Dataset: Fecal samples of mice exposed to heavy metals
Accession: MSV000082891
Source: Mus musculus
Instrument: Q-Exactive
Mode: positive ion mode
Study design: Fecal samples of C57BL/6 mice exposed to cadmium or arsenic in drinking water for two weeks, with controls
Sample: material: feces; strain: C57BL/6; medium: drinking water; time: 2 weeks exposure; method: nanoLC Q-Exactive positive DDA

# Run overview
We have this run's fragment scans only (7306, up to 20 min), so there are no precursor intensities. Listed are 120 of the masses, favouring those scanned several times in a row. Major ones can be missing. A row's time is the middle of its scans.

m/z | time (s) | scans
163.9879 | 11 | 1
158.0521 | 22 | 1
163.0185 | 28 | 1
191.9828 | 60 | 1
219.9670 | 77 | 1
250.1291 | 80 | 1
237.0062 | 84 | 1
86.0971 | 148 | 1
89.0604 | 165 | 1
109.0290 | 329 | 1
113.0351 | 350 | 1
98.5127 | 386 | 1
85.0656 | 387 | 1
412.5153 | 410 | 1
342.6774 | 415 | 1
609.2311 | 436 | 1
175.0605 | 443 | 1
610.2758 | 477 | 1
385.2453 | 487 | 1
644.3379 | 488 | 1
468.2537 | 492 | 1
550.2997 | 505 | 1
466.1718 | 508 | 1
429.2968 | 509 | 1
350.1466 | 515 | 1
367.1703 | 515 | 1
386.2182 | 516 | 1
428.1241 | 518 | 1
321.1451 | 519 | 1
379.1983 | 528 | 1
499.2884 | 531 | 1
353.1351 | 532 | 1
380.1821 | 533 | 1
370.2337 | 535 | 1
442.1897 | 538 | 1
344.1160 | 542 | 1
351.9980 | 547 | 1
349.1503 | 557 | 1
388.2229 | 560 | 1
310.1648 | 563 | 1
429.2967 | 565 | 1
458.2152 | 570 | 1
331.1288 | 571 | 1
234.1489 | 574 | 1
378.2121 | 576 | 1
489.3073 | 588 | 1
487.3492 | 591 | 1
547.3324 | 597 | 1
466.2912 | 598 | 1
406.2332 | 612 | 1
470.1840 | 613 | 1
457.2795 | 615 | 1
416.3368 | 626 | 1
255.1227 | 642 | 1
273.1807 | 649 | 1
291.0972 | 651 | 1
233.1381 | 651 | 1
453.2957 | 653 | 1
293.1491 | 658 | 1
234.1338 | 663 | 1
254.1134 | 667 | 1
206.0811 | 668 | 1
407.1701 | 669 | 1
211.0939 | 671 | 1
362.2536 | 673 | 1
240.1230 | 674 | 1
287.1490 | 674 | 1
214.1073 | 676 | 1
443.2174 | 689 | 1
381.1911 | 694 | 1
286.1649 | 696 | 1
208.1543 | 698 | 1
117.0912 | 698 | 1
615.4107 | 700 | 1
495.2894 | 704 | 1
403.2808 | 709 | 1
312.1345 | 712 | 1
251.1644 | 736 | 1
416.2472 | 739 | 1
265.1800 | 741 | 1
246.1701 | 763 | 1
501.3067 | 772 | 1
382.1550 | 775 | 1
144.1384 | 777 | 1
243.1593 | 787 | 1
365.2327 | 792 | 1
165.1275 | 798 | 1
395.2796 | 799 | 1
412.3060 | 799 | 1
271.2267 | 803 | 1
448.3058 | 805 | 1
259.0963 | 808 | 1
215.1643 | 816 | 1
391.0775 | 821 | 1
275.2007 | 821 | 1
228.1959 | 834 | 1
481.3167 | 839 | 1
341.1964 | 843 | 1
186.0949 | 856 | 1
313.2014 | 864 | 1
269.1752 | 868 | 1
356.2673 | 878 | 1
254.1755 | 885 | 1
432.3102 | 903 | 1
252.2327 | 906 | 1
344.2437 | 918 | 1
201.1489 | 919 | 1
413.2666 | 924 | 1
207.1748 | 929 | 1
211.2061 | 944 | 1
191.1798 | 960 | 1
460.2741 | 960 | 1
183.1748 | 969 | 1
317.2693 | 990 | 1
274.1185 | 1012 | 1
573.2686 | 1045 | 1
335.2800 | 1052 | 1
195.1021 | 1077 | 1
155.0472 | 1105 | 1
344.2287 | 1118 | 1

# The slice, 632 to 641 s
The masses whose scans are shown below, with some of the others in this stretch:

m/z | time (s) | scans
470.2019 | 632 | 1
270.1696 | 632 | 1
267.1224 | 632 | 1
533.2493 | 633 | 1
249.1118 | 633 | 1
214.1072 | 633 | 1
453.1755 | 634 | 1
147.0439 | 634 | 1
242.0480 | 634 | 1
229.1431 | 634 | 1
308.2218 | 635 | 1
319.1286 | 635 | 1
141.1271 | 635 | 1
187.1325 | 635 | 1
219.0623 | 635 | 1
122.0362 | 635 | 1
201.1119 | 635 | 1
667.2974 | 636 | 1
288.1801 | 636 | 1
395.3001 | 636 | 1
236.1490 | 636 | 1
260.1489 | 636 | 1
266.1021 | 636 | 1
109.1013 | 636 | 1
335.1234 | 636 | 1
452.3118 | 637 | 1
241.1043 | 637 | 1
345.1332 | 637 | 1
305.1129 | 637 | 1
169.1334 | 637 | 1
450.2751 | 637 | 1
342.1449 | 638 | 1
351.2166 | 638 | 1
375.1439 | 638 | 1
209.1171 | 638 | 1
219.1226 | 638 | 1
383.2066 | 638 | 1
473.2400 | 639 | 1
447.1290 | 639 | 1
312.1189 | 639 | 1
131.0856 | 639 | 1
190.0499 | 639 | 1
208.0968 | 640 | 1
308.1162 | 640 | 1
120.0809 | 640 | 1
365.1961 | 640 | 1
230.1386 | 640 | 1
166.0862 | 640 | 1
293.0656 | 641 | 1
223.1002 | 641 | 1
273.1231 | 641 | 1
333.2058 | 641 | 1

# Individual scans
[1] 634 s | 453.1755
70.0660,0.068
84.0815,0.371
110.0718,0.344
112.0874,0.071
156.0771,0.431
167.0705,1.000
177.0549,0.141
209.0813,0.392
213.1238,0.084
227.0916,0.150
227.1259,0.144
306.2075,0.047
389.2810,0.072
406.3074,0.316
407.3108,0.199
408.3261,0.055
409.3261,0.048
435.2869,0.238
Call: Fragments with one fitting formula: 156.0771 C6H10N3O2+, 84.0815 C5H10N+, 70.0660 C4H8N+.

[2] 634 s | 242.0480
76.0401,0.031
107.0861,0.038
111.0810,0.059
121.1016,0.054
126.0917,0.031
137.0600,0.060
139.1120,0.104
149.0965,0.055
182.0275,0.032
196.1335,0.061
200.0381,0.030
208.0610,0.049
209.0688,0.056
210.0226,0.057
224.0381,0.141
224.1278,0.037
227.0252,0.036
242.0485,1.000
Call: Mass differences fit H2O to 224.0381, CH4O to 210.0226, H2S to 208.0610, C2H4O2 to 182.0275. Fragments with one fitting formula: 107.0861 C8H11+, 76.0401 C2H6NO2+.

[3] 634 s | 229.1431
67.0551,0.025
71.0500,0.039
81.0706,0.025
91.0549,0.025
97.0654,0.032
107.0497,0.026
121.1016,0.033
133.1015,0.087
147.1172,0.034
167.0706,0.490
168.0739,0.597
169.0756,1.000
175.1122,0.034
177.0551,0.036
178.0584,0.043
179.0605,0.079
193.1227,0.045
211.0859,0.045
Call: Best ion formula, uncertain: C12H21O4+. Possibly formed in the source. Much of the strong signal is not assigned to this ion.

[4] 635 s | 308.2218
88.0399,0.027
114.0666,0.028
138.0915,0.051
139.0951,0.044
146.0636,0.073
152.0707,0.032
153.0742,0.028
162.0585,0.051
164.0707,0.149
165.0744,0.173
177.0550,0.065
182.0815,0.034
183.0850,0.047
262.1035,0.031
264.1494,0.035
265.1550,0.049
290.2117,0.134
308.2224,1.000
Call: Mass differences fit H2O to 290.2117. Fragments with one fitting formula: 88.0399 C3H6NO2+.

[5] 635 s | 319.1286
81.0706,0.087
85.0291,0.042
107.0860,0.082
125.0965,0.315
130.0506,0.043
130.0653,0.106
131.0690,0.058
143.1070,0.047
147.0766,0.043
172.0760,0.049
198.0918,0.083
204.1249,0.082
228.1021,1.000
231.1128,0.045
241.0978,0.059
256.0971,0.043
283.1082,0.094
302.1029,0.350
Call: C16H19N2O5+; most likely C16H18N2O5 as [M+H]+. No structure assigned.
Fragment ions: 81.0706 C6H9+ | 85.0291 C4H5O2+ | 107.0860 C8H11+ | 125.0965 C8H13O+ | 130.0506 C5H8NO3+ | 130.0653 C9H8N+ | 143.1070 C8H15O2+ | 147.0766 C5H11N2O3+ | 172.0760 C11H10NO+ | 198.0918 C13H12NO+ | 228.1021 C14H14NO2+ (C2H5NO3 lost) | 231.1128 C13H15N2O2+ (C3H4O3 lost) | 241.0978 C14H13N2O2+ (C2H6O3 lost) | 256.0971 C15H14NO3+ (CH5NO2 lost) | 283.1082 C16H15N2O3+ (2 H2O lost) | 302.1029 C16H16NO5+ (NH3 lost)

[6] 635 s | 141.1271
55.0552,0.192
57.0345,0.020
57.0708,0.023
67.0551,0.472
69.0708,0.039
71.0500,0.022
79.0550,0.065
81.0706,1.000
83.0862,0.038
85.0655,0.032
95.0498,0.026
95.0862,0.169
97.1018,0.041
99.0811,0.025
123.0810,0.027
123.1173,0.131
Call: Ion formula C9H17O+; adduct and structure open. Likely class: Organooxygen compounds.
Fragment ions: 55.0552 C4H7+ (C5H10O lost) | 67.0551 C5H7+ (C4H10O lost) | 79.0550 C6H7+ | 81.0706 C6H9+ (C3H8O lost) | 95.0862 C7H11+ (C2H6O lost) | 97.1018 C7H13+ (C2H4O lost) | 123.1173 C9H15+ (H2O lost)

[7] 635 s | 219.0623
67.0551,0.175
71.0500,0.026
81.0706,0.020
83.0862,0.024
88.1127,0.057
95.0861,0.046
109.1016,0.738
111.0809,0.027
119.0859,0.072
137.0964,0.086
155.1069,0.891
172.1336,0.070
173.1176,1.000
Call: Best ion formula, uncertain: C10H12NaO4+. Another ion of the same compound would help confirm this. Much of the strong signal is not assigned to this ion.

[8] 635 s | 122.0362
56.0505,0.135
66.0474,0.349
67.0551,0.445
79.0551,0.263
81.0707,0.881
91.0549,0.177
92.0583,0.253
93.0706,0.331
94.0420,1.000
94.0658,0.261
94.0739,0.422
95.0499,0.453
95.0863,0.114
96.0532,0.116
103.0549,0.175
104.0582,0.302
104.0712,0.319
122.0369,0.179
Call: Mass differences fit CO to 94.0420. Fragments with one fitting formula: 67.0551 C5H7+, 56.0505 C3H6N+.

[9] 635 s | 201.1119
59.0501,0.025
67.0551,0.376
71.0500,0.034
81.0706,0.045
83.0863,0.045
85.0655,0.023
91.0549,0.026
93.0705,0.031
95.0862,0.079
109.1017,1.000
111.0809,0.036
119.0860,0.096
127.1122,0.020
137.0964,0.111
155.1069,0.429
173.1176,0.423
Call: Ion formula C10H17O4+; adduct and structure open. Possibly formed in the source.
Fragment ions: 67.0551 C5H7+ | 81.0706 C6H9+ | 83.0863 C6H11+ | 95.0862 C7H11+ | 109.1017 C8H13+ (C2H4O4 lost) | 119.0860 C9H11+ | 137.0964 C9H13O+ (CH2O2 + H2O lost) | 155.1069 C9H15O2+ (CH2O2 lost) | 173.1176 C9H17O3+ (CO lost)

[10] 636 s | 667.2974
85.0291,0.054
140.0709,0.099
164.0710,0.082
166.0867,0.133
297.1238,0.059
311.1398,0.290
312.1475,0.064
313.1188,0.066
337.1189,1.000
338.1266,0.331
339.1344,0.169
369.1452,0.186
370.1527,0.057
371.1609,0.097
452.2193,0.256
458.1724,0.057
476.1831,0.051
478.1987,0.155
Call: Best ion formula, uncertain: C34H43N4O10+.
Fragment ions: 85.0291 C4H5O2+ | 140.0709 C7H10NO2+ | 164.0710 C9H10NO2+ | 166.0867 C9H12NO2+ | 297.1238 C17H17N2O3+ | 311.1398 C18H19N2O3+ | 313.1188 C17H17N2O4+ | 337.1189 C19H17N2O4+ | 338.1266 C16H20NO7+ | 339.1344 C19H19N2O4+ | 369.1452 C20H21N2O5+ | 370.1527 C17H24NO8+ | 371.1609 C20H23N2O5+ | 452.2193 C25H30N3O5+ | 458.1724 C26H24N3O5+ | 476.1831 C26H26N3O6+ | 478.1987 C26H28N3O6+

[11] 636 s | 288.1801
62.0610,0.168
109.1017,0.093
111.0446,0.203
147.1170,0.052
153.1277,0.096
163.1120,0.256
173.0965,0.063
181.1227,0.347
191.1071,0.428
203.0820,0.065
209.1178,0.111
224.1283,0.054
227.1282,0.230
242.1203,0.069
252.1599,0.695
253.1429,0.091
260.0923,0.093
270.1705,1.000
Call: C14H26NO5+; most likely C14H25NO5 as [M+H]+. No structure assigned.
Fragment ions: 62.0610 C2H8NO+ | 109.1017 C8H13+ | 111.0446 C6H7O2+ | 147.1170 C11H15+ | 153.1277 C10H17O+ | 163.1120 C11H15O+ | 173.0965 C12H13O+ | 181.1227 C11H17O2+ | 191.1071 C12H15O2+ | 209.1178 C12H17O3+ | 224.1283 C12H18NO3+ | 227.1282 C12H19O4+ (C2H7NO lost) | 252.1599 C14H22NO3+ (2 H2O lost) | 270.1705 C14H24NO4+ (H2O lost)
Ranked candidates for C14H25NO5 [M+H]+: O=C(O)CCCCCCCC(=O)CCC(=O)NCCO, p=0.15 | something else, p=0.85

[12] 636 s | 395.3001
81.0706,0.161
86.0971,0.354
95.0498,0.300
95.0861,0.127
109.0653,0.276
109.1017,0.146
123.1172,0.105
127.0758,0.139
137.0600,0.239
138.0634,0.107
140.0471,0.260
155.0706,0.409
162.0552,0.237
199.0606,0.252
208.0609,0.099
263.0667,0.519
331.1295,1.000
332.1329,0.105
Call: Fragments with one fitting formula: 123.1172 C9H15+, 109.1017 C8H13+, 95.0861 C7H11+, 95.0498 C6H7O+, 86.0971 C5H12N+, 81.0706 C6H9+.

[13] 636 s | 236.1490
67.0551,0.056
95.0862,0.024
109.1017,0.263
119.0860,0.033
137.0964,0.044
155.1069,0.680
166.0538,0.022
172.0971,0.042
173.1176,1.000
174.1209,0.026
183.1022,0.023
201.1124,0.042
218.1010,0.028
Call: Tentatively 2-Hydroxydecanedioic acid, O=C(O)CCCCCCCC(O)C(=O)O (C10H18O5, [M+NH4]+).
Fragment ions: 67.0551 C5H7+ | 109.1017 C8H13+ | 137.0964 C9H13O+ | 155.1069 C9H15O2+ | 172.0971 C8H14NO3+ | 173.1176 C9H17O3+ (CH5NO2 lost) | 201.1124 C10H17O4+ (H2O + NH3 lost)
Ranked candidates for C10H18O5 [M+NH4]+: 2-Hydroxydecanedioic acid, O=C(O)CCCCCCCC(O)C(=O)O, p=0.53 | something else, p=0.47

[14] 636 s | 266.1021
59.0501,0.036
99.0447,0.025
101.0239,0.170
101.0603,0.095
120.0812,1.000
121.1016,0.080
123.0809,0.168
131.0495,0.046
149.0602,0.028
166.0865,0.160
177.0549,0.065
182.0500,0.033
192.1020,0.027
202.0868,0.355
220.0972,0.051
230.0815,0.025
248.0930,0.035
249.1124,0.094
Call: Tentatively N-succinyl-phenylalanine, O=C(O)CCC(=O)NC(Cc1ccccc1)C(=O)O (C13H15NO5, [M+H]+). Likely class: Carboxylic acids and derivatives.
Fragment ions: 101.0239 C4H5O3+ | 101.0603 C5H9O2+ | 120.0812 C8H10N+ | 121.1016 C9H13+ | 123.0809 C8H11O+ | 131.0495 C9H7O+ | 166.0865 C9H12NO2+ | 177.0549 C10H9O3+ (C3H7NO2 lost) | 202.0868 C12H12NO2+ (CH2O2 + H2O lost) | 220.0972 C12H14NO3+ (CH2O2 lost)
Ranked candidates for C13H15NO5 [M+H]+: N-succinyl-phenylalanine, O=C(O)CCC(=O)NC(Cc1ccccc1)C(=O)O, p=0.61 | something else, p=0.39

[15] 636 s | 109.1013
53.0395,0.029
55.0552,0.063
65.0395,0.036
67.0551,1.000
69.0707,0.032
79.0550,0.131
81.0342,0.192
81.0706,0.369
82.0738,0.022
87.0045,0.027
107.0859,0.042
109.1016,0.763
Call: Ion formula C8H13+; adduct and structure open.
Fragment ions: 55.0552 C4H7+ (C4H6 lost) | 67.0551 C5H7+ (C3H6 lost) | 79.0550 C6H7+ (C2H6 lost) | 81.0706 C6H9+ (C2H4 lost) | 109.1016 C8H13+ (precursor)

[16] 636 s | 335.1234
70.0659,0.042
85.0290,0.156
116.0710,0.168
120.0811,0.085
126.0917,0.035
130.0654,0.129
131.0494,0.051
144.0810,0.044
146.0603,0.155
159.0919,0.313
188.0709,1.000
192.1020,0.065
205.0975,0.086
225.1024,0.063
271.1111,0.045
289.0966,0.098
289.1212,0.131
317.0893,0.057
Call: [M+H]+ of C16H18N2O6; a weak lead is O=C(CCC(O)C(=O)O)NC(Cc1c[nH]c2ccccc12)C(=O)O or something close to it. Likely class: Carboxylic acids and derivatives.
Fragment ions: 70.0659 C4H8N+ | 85.0290 C4H5O2+ | 116.0710 C5H10NO2+ | 120.0811 C8H10N+ | 130.0654 C9H8N+ | 131.0494 C9H7O+ | 144.0810 C10H10N+ | 146.0603 C9H8NO+ | 159.0919 C10H11N2+ | 188.0709 C11H10NO2+ | 192.1020 C11H14NO2+ | 205.0975 C11H13N2O2+ | 225.1024 C14H13N2O+ | 289.1212 C15H17N2O4+ (CH2O2 lost)
Ranked candidates for C16H18N2O6 [M+H]+: O=C(CCC(O)C(=O)O)NC(Cc1c[nH]c2ccccc12)C(=O)O, p=0.18 | something else, p=0.82

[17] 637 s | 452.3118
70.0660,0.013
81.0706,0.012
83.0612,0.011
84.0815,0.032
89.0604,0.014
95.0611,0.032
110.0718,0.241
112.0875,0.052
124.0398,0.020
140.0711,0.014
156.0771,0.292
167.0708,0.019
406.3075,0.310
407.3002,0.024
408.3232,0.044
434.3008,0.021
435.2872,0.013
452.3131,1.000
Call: C24H42N3O5+; most likely C24H41N3O5 as [M+H]+. No structure assigned. Likely class: Carboxylic acids and derivatives.
Fragment ions: 70.0660 C4H8N+ | 84.0815 C5H10N+ | 95.0611 C5H7N2+ | 110.0718 C5H8N3+ | 112.0875 C5H10N3+ | 124.0398 C6H6NO2+ | 140.0711 C7H10NO2+ | 156.0771 C6H10N3O2+ | 167.0708 C9H11O3+ | 406.3075 C23H40N3O3+ (CH2O2 lost) | 408.3232 C23H42N3O3+ (CO2 lost) | 434.3008 C24H40N3O4+ (H2O lost) | 435.2872 C24H39N2O5+ (NH3 lost) | 452.3131 C24H42N3O5+ (precursor)
Ranked candidates for C24H41N3O5 [M+H]+: O=C(O)CCCCCCCCCCCCCCCCC(=O)NC(Cc1cnc[nH]1)C(=O)O (in silico), p=0.12 | O=C(CCCCCCCC1OC1CCCCCCCCO)NC(Cc1cnc[nH]1)C(=O)O (in silico), p=0.04 | something else, p=0.84

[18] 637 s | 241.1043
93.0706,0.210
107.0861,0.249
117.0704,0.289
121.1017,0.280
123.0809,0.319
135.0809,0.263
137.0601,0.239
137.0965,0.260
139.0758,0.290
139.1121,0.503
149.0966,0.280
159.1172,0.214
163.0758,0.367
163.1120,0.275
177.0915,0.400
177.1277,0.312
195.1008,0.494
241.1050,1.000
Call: Appears at about the same time as scan 13, and the two masses fit one molecule, C10H18O5, as [M+NH4]+ there and [M+Na]+ here. The ion is then C10H18NaO5+.
Fragment ions: 93.0706 C7H9+ | 107.0861 C8H11+ | 117.0704 C9H9+ | 121.1017 C9H13+ | 123.0809 C8H11O+ | 135.0809 C9H11O+ | 137.0601 C8H9O2+ | 137.0965 C9H13O+ | 139.0758 C8H11O2+ | 139.1121 C9H15O+ | 149.0966 C10H13O+ | 163.0758 C10H11O2+ | 195.1008 C9H16NaO3+ (CH2O2 lost) | 241.1050 C10H18NaO5+ (precursor)

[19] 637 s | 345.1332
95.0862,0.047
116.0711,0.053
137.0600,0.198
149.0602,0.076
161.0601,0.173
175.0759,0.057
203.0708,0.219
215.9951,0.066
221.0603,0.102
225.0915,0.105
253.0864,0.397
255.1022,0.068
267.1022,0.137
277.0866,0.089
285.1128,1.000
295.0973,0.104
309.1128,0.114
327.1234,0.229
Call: C19H21O6+; most likely C19H20O6 as [M+H]+. No structure assigned.
Fragment ions: 95.0862 C7H11+ | 137.0600 C8H9O2+ | 149.0602 C9H9O2+ | 161.0601 C10H9O2+ | 175.0759 C11H11O2+ | 203.0708 C12H11O3+ | 225.0915 C15H13O2+ | 253.0864 C16H13O3+ (C3H8O3 lost) | 255.1022 C16H15O3+ (C3H6O3 lost) | 267.1022 C17H15O3+ (C2H6O3 lost) | 277.0866 C18H13O3+ | 285.1128 C17H17O4+ (C2H4O2 lost) | 295.0973 C18H15O4+ | 309.1128 C19H17O4+ (2 H2O lost) | 327.1234 C19H19O5+ (H2O lost)

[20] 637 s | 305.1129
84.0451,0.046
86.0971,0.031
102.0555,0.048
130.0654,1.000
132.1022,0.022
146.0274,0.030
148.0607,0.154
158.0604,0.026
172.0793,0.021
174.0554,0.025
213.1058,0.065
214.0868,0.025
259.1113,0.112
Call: [M+H]+, C15H16N2O5, O=C(O)CCC(NC(=O)Cc1c[nH]c2ccccc12)C(=O)O, Indole-3-acetyl-L-glutamic acid [level 2]. Compound class: Organic acids and derivatives / Carboxylic acids and derivatives.
Fragment ions: 84.0451 C4H6NO+ | 102.0555 C4H8NO2+ | 130.0654 C9H8N+ indolylmethyl (quinolinium) | 148.0607 C5H10NO4+ from *NC(CCC(=O)O)C(=O)O | 158.0604 C10H8NO+ from *C(=O)Cc1c[nH]c2ccccc12 | 214.0868 C13H12NO2+ (C2H5NO3 lost)

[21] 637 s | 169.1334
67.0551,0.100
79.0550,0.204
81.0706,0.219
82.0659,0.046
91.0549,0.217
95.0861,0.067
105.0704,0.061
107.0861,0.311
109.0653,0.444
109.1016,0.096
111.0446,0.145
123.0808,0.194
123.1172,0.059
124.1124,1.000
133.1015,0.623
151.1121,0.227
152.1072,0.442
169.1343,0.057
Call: C9H17N2O+; most likely C9H16N2O as [M+H]+. No structure assigned.
Fragment ions: 67.0551 C5H7+ | 79.0550 C6H7+ (C3H10N2O lost) | 81.0706 C6H9+ (C3H8N2O lost) | 82.0659 C5H8N+ (C4H9NO lost) | 91.0549 C7H7+ | 95.0861 C7H11+ (C2H6N2O lost) | 105.0704 C8H9+ | 107.0861 C8H11+ (CH6N2O lost) | 109.0653 C7H9O+ (C2H8N2 lost) | 109.1016 C8H13+ (CH4N2O lost) | 123.0808 C8H11O+ (CH6N2 lost) | 124.1124 C8H14N+ (CH3NO lost) | 152.1072 C9H14NO+ (NH3 lost) | 169.1343 C9H17N2O+ (precursor)

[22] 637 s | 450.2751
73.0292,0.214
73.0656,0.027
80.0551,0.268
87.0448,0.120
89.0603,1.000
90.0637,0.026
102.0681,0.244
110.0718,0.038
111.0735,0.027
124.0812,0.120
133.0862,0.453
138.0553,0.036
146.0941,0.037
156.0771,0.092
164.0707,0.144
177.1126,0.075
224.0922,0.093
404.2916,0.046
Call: Fragments with one fitting formula: 156.0771 C6H10N3O2+, 89.0603 C4H9O2+, 87.0448 C4H7O2+, 73.0292 C3H5O2+.

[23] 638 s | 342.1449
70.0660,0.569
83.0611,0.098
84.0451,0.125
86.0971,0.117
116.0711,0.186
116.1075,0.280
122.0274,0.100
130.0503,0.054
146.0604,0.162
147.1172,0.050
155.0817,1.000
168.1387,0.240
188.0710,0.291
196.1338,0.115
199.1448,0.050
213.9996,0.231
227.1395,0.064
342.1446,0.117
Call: Fragments with one fitting formula: 147.1172 C11H15+, 130.0503 C5H8NO3+, 116.0711 C5H10NO2+, 86.0971 C5H12N+, 84.0451 C4H6NO+, 83.0611 C4H7N2+, 70.0660 C4H8N+.

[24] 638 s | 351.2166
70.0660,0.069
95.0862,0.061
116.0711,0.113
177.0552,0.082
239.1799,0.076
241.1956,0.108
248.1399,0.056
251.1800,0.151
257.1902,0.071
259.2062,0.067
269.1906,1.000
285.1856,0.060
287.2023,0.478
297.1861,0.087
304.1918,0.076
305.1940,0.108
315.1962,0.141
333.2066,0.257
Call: Ion formula C20H31O5+; adduct and structure open. Likely class: Prenol lipids.
Fragment ions: 95.0862 C7H11+ | 177.0552 C10H9O3+ | 239.1799 C18H23+ | 241.1956 C18H25+ | 251.1800 C19H23+ | 257.1902 C18H25O+ (C2H6O4 lost) | 259.2062 C18H27O+ (C2H4O4 lost) | 269.1906 C19H25O+ | 285.1856 C19H25O2+ | 287.2023 C19H27O2+ (CH2O2 + H2O lost) | 297.1861 C20H25O2+ (3 H2O lost) | 315.1962 C20H27O3+ (2 H2O lost) | 333.2066 C20H29O4+ (H2O lost)

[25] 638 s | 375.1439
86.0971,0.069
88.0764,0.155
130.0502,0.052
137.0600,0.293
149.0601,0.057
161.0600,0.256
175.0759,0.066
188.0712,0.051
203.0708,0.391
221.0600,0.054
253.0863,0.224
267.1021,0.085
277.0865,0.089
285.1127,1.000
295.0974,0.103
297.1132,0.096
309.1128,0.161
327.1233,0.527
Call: C20H23O7+; most likely C20H22O7 as [M+H]+. No structure assigned.
Fragment ions: 137.0600 C8H9O2+ | 149.0601 C9H9O2+ | 161.0600 C10H9O2+ | 175.0759 C11H11O2+ | 203.0708 C12H11O3+ | 253.0863 C16H13O3+ | 267.1021 C17H15O3+ | 277.0865 C18H13O3+ | 285.1127 C17H17O4+ (C3H6O3 lost) | 295.0974 C18H15O4+ | 297.1132 C18H17O4+ (C2H6O3 lost) | 309.1128 C19H17O4+ | 327.1233 C19H19O5+ (CH4O2 lost)
Ranked candidates: COc1cc(C2Oc3c(OC)cc(C(=O)CCO)cc3C2CO)ccc1O as [M+H]+, p=0.29 | COc1cc(C2Oc3c(OC)cc(C(O)C(O)CO)cc3C2CO)ccc1O as [M+H-H2O]+, p=0.03 | something else, p=0.68

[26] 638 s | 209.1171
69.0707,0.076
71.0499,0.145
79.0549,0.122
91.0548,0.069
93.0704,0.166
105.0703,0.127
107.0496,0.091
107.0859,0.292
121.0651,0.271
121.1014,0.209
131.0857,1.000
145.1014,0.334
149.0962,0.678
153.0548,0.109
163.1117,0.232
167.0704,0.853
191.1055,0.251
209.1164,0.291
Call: Ion formula C12H17O3+; adduct and structure open.
Fragment ions: 69.0707 C5H9+ | 71.0499 C4H7O+ | 79.0549 C6H7+ | 91.0548 C7H7+ | 93.0704 C7H9+ | 105.0703 C8H9+ | 107.0496 C7H7O+ | 107.0859 C8H11+ | 121.0651 C8H9O+ (C4H8O2 lost) | 121.1014 C9H13+ (C3H4O3 lost) | 131.0857 C10H11+ (C2H6O3 lost) | 145.1014 C11H13+ (CH2O2 + H2O lost) | 149.0962 C10H13O+ (C2H4O2 lost) | 153.0548 C8H9O3+ (C4H8 lost) | 163.1117 C11H15O+ (CH2O2 lost) | 167.0704 C9H11O3+ (C3H6 lost) | 209.1164 C12H17O3+ (precursor)

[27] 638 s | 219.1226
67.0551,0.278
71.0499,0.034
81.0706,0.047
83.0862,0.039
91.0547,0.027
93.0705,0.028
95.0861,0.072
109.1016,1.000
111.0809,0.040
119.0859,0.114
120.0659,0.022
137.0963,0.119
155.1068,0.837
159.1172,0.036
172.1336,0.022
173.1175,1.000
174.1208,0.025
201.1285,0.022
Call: Elutes with scan 13, and the two masses fit one molecule, C10H18O5, as [M+NH4]+ there and [M+H]+ here. That would make the ion C10H19O5+.
Fragment ions: 67.0551 C5H7+ | 81.0706 C6H9+ | 95.0861 C7H11+ | 109.1016 C8H13+ | 111.0809 C7H11O+ | 119.0859 C9H11+ | 137.0963 C9H13O+ | 155.1068 C9H15O2+ (CH2O2 + H2O lost) | 173.1175 C9H17O3+ (CH2O2 lost)
Ranked candidates for C10H18O5 [M+H]+: 2-Hydroxydecanedioic acid, O=C(O)CCCCCCCC(O)C(=O)O, p=0.44 | something else, p=0.56

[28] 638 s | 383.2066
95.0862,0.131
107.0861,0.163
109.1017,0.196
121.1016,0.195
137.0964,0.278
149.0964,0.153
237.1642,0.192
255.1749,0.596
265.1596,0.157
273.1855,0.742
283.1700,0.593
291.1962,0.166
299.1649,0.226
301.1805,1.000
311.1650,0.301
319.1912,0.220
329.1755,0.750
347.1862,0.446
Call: Ion formula C20H31O7+; adduct and structure open.
Fragment ions: 95.0862 C7H11+ | 107.0861 C8H11+ | 109.1017 C8H13+ | 121.1016 C9H13+ | 137.0964 C9H13O+ | 149.0964 C10H13O+ | 237.1642 C18H21+ | 255.1749 C18H23O+ | 265.1596 C19H21O+ | 273.1855 C18H25O2+ | 283.1700 C19H23O2+ | 291.1962 C18H27O3+ (C2H4O4 lost) | 299.1649 C19H23O3+ | 301.1805 C19H25O3+ | 311.1650 C20H23O3+ | 319.1912 C19H27O4+ (CH2O2 + H2O lost) | 329.1755 C20H25O4+ (3 H2O lost) | 347.1862 C20H27O5+ (2 H2O lost)

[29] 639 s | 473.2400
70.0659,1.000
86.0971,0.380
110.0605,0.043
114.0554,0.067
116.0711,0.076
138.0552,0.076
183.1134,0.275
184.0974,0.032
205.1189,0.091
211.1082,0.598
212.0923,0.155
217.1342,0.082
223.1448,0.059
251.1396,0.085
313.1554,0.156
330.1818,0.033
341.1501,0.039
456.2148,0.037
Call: C24H33N4O6+; most likely C24H32N4O6 as [M+H]+. No structure assigned.
Fragment ions: 70.0659 C4H8N+ | 86.0971 C5H12N+ | 110.0605 C6H8NO+ | 114.0554 C5H8NO2+ | 116.0711 C5H10NO2+ | 138.0552 C7H8NO2+ | 183.1134 C9H15N2O2+ | 205.1189 C8H17N2O4+ | 211.1082 C10H15N2O3+ | 212.0923 C10H14NO4+ | 217.1342 C13H17N2O+ | 223.1448 C12H19N2O2+ | 251.1396 C13H19N2O3+ | 313.1554 C18H21N2O3+

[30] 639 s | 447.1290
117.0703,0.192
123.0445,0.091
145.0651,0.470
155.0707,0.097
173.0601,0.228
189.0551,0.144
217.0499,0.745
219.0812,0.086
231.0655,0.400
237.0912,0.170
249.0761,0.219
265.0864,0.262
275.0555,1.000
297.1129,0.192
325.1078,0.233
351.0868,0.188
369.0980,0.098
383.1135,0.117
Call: C22H23O10+; most likely C22H22O10 as [M+H]+. No structure assigned.
Fragment ions: 117.0703 C9H9+ | 123.0445 C7H7O2+ | 145.0651 C10H9O+ | 155.0707 C8H11O3+ | 173.0601 C11H9O2+ | 189.0551 C11H9O3+ | 217.0499 C12H9O4+ | 219.0812 C16H11O+ | 231.0655 C13H11O4+ | 237.0912 C16H13O2+ | 249.0761 C13H13O5+ | 265.0864 C17H13O3+ | 275.0555 C14H11O6+ | 297.1129 C18H17O4+ | 325.1078 C19H17O5+ | 351.0868 C20H15O6+ | 369.0980 C20H17O7+ (C2H6O3 lost) | 383.1135 C21H19O7+ (CH2O2 + H2O lost)
Ranked candidates for C22H22O10 [M+H]+: COc1cc(C2c3c(cc(OC)c(O)c3OC)C=C(C(=O)O)C2C(=O)O)cc(OC)c1O, p=0.11 | COc1cc(C=C2C(=O)OC(c3cc(OC)c(O)c(OC)c3)C2C(=O)O)cc(OC)c1O, p=0.09 | COC1=CC(=CC(C(=O)O)C(=Cc2cc(OC)c(O)c(OC)c2)C(=O)O)C=C(OC)C1=O, p=0.05 | something else, p=0.75

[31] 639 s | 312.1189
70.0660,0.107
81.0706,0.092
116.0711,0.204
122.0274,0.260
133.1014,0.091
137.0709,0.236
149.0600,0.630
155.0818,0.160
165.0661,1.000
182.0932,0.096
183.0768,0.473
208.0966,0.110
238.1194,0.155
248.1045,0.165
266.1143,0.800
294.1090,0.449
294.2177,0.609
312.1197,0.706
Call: Best formula C13H17N3O6 as [M+H]+; not identified further.
Fragment ions: 70.0660 C4H8N+ | 81.0706 C6H9+ | 116.0711 C5H10NO2+ | 133.1014 C10H13+ | 137.0709 C7H9N2O+ | 149.0600 C9H9O2+ | 155.0818 C7H11N2O2+ | 165.0661 C8H9N2O2+ | 182.0932 C8H12N3O2+ | 183.0768 C8H11N2O3+ | 208.0966 C11H14NO3+ | 238.1194 C11H16N3O3+ (C2H2O3 lost) | 248.1045 C12H14N3O3+ (CH2O2 + H2O lost) | 266.1143 C12H16N3O4+ (CH2O2 lost) | 294.1090 C13H16N3O5+ (H2O lost) | 312.1197 C13H18N3O6+ (precursor)

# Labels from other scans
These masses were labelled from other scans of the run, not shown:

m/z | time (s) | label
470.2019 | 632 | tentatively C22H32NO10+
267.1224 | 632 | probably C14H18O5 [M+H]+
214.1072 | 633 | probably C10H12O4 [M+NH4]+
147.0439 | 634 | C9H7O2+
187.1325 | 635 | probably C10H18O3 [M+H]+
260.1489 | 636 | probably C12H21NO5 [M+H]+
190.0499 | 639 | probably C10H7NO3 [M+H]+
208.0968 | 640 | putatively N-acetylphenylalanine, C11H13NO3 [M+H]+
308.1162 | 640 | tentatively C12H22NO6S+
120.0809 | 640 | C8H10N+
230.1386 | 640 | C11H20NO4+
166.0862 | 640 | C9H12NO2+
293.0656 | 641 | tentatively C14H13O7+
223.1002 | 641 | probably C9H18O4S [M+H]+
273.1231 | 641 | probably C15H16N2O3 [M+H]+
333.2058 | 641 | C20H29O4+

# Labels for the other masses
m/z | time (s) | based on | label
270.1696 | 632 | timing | probably [M+H-H2O]+ of the molecule that gives 288.1801 (C14H25NO5)
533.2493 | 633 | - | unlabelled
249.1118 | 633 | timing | probably [M+H-H2O]+ of the molecule that gives 267.1224 (C14H18O5)
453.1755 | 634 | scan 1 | unlabelled
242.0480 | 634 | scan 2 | unlabelled
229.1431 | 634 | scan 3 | tentatively C12H21O4+ (the spectrum may be mixed)
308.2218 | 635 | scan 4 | unlabelled
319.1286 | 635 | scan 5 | probably C16H18N2O5 [M+H]+
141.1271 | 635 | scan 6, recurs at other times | C9H17O+ (perhaps background, or a peak's tail)
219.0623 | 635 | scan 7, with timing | probably [M+Na]+ of the molecule that gives 214.1072 (C10H12O4)
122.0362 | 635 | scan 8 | unlabelled
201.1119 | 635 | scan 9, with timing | probably [M+H-H2O]+ of the molecule that gives 236.1490 (tentatively 2-Hydroxydecanedioic acid)
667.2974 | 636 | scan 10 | tentatively C34H43N4O10+
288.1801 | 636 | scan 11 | probably C14H25NO5 [M+H]+
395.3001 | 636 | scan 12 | unlabelled
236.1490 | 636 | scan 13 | tentatively 2-Hydroxydecanedioic acid, C10H18O5 [M+NH4]+
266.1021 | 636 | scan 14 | tentatively N-succinyl-phenylalanine, C13H15NO5 [M+H]+
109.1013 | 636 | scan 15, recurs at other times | C8H13+ (perhaps background, or a peak's tail)
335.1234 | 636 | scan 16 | tentatively O=C(CCC(O)C(=O)O)NC(Cc1c[nH]c2ccccc12)C(=O)O or an isomer, C16H18N2O6 [M+H]+
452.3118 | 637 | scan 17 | probably C24H41N3O5 [M+H]+
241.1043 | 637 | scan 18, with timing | probably [M+Na]+ of the molecule that gives 236.1490 (tentatively 2-Hydroxydecanedioic acid)
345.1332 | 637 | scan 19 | probably C19H20O6 [M+H]+
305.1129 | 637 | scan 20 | putatively Indole-3-acetyl-L-glutamic acid, C15H16N2O5 [M+H]+
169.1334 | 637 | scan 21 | probably C9H16N2O [M+H]+
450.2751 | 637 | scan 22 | unlabelled
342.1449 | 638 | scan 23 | unlabelled
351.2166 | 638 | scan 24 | C20H31O5+
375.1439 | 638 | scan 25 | probably C20H22O7 [M+H]+
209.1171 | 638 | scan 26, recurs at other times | C12H17O3+ (perhaps background, or a peak's tail)
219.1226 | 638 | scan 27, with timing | probably [M+H]+ of the molecule that gives 236.1490 (tentatively 2-Hydroxydecanedioic acid)
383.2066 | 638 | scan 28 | C20H31O7+
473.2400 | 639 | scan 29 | probably C24H32N4O6 [M+H]+
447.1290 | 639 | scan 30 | probably C22H22O10 [M+H]+
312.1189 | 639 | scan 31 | probably C13H17N3O6 [M+H]+
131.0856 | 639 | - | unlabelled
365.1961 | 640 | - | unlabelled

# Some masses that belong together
- At 632 s, 2 masses probably come from one molecule, C14H18O5: 267.1224 [M+H]+ and 249.1118 [M+H-H2O]+.
- At 633 s, 2 masses probably come from one molecule, C10H12O4: 214.1072 [M+NH4]+ and 219.0623 [M+Na]+.
- At 636 s, 2 masses probably come from one molecule, C14H25NO5: 288.1801 [M+H]+ and 270.1696 [M+H-H2O]+.
- At 636 s, 4 masses probably come from one molecule, tentatively 2-Hydroxydecanedioic acid (C10H18O5): 236.1490 [M+NH4]+, 219.1226 [M+H]+, 241.1043 [M+Na]+ and 201.1119 [M+H-H2O]+.